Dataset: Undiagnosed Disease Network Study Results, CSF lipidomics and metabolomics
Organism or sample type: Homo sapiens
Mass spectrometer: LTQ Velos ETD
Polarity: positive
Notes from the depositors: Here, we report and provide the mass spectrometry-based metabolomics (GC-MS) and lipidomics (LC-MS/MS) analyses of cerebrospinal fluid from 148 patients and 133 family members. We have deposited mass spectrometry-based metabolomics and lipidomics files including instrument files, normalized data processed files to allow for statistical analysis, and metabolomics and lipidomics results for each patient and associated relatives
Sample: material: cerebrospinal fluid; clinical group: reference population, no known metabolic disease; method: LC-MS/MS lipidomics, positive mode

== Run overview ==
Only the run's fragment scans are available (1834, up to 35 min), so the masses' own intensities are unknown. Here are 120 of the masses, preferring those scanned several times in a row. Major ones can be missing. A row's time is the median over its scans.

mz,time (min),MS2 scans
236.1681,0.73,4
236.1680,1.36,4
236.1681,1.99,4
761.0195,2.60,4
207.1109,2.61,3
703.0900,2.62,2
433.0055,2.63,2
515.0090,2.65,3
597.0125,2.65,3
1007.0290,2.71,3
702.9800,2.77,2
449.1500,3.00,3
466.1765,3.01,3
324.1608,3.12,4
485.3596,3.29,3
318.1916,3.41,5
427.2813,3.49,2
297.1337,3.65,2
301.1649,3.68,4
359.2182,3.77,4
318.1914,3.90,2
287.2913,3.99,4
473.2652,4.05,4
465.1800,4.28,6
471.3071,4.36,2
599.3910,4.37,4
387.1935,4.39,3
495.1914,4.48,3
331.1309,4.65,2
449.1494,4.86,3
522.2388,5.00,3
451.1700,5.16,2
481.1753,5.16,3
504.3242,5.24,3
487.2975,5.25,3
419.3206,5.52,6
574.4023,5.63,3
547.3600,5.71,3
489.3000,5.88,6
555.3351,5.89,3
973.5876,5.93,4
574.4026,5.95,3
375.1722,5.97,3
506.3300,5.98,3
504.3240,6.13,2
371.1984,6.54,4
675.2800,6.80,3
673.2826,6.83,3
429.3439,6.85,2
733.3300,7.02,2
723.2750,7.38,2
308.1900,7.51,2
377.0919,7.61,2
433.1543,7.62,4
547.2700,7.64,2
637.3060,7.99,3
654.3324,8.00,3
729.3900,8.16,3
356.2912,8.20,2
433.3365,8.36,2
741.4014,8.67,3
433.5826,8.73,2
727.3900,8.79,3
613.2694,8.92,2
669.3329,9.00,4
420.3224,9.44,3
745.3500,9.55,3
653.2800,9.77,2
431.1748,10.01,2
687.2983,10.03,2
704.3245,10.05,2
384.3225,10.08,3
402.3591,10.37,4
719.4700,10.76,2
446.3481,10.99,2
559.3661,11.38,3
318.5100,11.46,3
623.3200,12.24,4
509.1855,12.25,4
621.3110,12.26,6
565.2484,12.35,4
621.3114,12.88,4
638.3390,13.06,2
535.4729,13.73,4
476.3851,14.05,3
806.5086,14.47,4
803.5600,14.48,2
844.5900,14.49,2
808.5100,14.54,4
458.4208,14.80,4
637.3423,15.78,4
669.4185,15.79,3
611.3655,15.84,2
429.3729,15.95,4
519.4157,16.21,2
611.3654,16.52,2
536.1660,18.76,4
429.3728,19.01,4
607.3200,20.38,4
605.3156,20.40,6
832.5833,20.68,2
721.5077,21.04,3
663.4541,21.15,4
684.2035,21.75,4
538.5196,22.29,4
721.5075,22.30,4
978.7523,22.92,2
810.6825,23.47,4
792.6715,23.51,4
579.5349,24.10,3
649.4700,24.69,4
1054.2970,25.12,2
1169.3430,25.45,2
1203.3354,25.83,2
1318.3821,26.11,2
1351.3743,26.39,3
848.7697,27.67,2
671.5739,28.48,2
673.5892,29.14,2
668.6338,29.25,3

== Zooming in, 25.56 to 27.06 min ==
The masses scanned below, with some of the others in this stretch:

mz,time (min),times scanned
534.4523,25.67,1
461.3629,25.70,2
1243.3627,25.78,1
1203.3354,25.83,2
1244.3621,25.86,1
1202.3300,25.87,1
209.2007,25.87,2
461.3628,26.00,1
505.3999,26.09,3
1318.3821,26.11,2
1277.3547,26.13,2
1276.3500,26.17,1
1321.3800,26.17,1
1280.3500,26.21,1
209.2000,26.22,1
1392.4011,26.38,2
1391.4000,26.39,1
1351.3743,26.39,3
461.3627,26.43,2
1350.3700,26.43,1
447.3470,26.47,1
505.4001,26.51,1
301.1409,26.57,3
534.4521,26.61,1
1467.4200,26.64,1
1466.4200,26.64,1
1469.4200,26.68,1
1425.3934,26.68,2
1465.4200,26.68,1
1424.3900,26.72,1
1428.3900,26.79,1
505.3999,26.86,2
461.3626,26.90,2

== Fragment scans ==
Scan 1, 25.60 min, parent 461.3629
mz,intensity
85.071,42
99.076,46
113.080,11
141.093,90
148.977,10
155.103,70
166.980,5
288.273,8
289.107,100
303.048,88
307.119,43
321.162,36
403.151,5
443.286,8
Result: Composition C29H49O4+; not identified further. A better scan would help confirm this. Much of the strong signal is not assigned to this ion.

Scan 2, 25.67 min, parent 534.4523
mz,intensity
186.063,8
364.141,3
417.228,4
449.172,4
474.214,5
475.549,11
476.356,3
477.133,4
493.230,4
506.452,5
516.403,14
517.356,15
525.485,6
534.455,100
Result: Tentative composition C33H60NO4+. A better scan would help confirm this.

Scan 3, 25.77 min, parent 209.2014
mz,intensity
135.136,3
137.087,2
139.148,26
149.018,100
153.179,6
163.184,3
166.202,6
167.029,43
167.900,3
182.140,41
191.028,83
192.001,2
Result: Composition C13H25N2+; not identified further. A better scan would help confirm this. Much of the strong signal is not assigned to this ion.

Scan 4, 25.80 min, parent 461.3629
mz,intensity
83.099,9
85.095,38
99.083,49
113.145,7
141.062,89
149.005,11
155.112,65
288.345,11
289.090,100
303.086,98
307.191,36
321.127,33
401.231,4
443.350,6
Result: Composition C29H49O4+; not identified further. A better scan would help confirm this. Much of the strong signal is not assigned to this ion.

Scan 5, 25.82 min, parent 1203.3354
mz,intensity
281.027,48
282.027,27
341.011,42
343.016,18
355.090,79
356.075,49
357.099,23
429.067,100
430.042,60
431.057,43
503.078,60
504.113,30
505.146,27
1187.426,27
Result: Likely siloxane background ion. A better scan would help confirm this.

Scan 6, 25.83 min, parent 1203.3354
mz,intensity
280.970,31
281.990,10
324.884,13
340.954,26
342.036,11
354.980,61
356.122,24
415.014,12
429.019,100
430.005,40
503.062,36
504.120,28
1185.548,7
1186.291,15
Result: Likely siloxane background ion. A better scan would help confirm this.

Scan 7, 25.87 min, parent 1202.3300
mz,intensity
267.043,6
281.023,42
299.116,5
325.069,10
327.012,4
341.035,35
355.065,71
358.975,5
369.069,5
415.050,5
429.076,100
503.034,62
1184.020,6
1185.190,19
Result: Likely siloxane background ion. A better scan would help confirm this.

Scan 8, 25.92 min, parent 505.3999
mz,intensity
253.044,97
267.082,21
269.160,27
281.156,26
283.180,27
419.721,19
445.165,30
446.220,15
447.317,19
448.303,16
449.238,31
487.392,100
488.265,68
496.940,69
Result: Tentative composition C30H53N2O4+.

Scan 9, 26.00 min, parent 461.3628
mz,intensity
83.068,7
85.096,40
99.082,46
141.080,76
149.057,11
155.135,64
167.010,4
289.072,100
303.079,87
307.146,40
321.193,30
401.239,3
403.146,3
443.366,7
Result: Composition C29H49O4+; not identified further. A better scan would help confirm this. Much of the strong signal is not assigned to this ion.

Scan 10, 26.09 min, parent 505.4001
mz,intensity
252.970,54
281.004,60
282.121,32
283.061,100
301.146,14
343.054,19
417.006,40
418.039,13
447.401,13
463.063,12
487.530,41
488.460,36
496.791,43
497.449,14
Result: Tentative composition C30H53N2O4+. A better scan would help confirm this. Much of the strong signal is not assigned to this ion.

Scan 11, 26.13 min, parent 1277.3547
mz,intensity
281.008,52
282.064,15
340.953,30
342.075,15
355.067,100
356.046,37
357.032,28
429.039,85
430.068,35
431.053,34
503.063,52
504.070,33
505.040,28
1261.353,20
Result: Likely siloxane background ion. A better scan would help confirm this.

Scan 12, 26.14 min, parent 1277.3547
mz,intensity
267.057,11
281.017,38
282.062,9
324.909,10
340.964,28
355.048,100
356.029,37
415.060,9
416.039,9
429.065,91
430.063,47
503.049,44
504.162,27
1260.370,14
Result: Likely siloxane background ion. A better scan would help confirm this.

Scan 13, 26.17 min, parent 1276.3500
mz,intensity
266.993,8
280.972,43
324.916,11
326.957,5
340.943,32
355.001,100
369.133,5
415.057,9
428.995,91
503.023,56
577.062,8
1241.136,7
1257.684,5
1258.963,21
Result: Likely siloxane background ion. A better scan would help confirm this.

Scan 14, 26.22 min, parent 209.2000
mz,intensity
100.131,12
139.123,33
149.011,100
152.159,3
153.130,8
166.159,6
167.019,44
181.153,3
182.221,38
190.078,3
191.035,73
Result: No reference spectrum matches. No confident formula. By mass alone: 166.159 C11H20N+, 139.123 C8H15N2+.

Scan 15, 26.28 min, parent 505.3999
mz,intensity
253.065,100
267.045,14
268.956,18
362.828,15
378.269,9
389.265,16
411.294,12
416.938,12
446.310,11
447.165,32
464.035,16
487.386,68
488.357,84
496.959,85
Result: Tentative composition C30H53N2O4+. A better scan would help confirm this.

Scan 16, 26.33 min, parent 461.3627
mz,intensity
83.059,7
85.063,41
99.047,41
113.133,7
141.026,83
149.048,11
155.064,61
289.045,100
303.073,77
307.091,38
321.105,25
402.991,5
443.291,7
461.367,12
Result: Tentative composition C29H49O4+. Another ion of the same compound would help confirm this. Much of the strong signal is not assigned to this ion.

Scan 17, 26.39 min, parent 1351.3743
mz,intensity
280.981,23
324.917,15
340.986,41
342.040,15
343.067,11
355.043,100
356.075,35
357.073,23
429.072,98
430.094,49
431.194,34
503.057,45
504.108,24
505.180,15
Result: Likely siloxane background ion. A better scan would help confirm this.

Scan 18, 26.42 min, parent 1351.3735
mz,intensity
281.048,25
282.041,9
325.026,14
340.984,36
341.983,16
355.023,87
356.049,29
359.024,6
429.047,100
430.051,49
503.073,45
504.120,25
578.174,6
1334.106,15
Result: Likely siloxane background ion. A better scan would help confirm this.

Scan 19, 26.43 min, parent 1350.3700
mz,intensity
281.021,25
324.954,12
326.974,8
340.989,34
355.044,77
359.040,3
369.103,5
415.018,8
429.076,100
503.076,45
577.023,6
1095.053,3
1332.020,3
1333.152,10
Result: Likely siloxane background ion. A better scan would help confirm this.

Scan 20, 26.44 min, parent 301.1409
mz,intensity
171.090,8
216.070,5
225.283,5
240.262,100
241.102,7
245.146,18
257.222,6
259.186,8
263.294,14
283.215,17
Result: Composition C16H22NaO4+; not identified further. Another ion of the same compound would help confirm this.

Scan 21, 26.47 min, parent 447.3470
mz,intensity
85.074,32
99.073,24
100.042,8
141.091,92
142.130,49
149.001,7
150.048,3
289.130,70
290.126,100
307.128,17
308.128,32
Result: Tentative composition C28H47O4+. Much of the strong signal is not assigned to this ion.

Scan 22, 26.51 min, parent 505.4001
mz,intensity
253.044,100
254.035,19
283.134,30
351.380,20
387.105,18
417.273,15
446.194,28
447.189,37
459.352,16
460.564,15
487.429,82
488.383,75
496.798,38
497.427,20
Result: Tentative composition C30H53N2O4+. A better scan would help confirm this.

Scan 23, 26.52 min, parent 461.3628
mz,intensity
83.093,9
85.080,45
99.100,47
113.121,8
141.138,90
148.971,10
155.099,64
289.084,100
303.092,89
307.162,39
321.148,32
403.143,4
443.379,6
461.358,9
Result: Tentative composition C29H49O4+. A better scan would help confirm this. Much of the strong signal is not assigned to this ion.

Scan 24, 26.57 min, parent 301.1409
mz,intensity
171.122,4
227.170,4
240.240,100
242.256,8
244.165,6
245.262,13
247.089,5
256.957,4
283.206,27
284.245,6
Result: Composition C16H22NaO4+; not identified further. Another ion of the same compound would help confirm this.

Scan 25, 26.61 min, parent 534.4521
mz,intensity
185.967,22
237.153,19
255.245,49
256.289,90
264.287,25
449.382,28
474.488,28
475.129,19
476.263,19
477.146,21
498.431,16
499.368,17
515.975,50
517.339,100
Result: Tentative composition C33H60NO4+.

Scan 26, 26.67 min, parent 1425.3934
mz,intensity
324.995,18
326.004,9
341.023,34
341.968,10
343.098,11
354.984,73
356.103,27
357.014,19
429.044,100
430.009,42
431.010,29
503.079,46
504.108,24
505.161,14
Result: Likely siloxane background ion. A better scan would help confirm this.

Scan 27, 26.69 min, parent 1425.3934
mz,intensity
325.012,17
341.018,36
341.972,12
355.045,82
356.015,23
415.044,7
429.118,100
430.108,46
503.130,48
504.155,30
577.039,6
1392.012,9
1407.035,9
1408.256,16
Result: Likely siloxane background ion. A better scan would help confirm this.

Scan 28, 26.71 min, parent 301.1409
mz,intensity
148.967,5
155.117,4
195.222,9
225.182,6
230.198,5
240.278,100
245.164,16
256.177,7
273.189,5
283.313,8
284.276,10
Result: Tentative composition C16H22NaO4+. A better scan would help confirm this.

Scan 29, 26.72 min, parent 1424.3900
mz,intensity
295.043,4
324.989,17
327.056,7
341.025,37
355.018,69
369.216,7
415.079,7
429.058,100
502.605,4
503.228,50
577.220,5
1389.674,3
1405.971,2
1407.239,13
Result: Likely siloxane background ion. A better scan would help confirm this.

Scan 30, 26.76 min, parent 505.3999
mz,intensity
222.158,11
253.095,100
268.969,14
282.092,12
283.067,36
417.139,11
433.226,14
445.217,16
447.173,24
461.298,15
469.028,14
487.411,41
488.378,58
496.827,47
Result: Tentative composition C30H53N2O4+. A better scan would help confirm this.

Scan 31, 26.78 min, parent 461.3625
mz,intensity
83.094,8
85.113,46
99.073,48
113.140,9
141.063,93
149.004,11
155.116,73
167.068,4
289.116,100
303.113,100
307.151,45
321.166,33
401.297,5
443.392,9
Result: Tentative composition C29H49O4+. A better scan would help confirm this. Much of the strong signal is not assigned to this ion.

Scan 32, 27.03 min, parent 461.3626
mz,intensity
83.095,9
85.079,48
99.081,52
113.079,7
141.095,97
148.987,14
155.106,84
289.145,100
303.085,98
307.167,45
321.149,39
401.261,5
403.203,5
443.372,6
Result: Tentative composition C29H49O4+. Another ion of the same compound would help confirm this. Much of the strong signal is not assigned to this ion.

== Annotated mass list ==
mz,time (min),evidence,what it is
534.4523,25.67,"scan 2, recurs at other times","tentatively C33H60NO4+ (perhaps background, or a peak's tail)"
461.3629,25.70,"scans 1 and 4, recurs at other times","probably C29H49O4+ (the spectrum may be mixed) (perhaps background, or a peak's tail)"
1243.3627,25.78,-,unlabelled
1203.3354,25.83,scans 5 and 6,probably a siloxane background ion
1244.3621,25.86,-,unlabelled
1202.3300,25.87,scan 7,probably a siloxane background ion
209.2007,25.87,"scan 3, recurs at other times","probably C13H25N2+ (the spectrum may be mixed) (perhaps background, or a peak's tail)"
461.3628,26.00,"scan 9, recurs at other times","probably C29H49O4+ (the spectrum may be mixed) (perhaps background, or a peak's tail)"
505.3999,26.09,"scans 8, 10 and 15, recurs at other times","tentatively C30H53N2O4+ (perhaps background, or a peak's tail)"
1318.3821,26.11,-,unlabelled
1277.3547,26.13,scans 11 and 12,probably a siloxane background ion
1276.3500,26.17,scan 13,probably a siloxane background ion
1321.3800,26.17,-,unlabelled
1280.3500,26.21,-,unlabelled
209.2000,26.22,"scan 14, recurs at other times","unlabelled (perhaps background, or a peak's tail)"
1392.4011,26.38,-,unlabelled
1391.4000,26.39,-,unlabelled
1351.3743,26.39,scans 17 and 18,probably a siloxane background ion
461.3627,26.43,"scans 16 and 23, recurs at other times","tentatively C29H49O4+ (the spectrum may be mixed) (perhaps background, or a peak's tail)"
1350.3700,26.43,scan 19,probably a siloxane background ion
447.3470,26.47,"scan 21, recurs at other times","tentatively C28H47O4+ (the spectrum may be mixed) (perhaps background, or a peak's tail)"
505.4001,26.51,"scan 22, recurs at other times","tentatively C30H53N2O4+ (perhaps background, or a peak's tail)"
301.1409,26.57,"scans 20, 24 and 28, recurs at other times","probably C16H22NaO4+ (perhaps background, or a peak's tail)"
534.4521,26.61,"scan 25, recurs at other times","tentatively C33H60NO4+ (perhaps background, or a peak's tail)"
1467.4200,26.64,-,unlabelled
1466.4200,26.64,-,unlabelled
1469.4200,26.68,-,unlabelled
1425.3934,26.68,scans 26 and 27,probably a siloxane background ion
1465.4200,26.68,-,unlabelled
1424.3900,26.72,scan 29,probably a siloxane background ion
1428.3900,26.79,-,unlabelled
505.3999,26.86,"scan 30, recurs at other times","tentatively C30H53N2O4+ (perhaps background, or a peak's tail)"
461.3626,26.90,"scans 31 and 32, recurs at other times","tentatively C29H49O4+ (the spectrum may be mixed) (perhaps background, or a peak's tail)"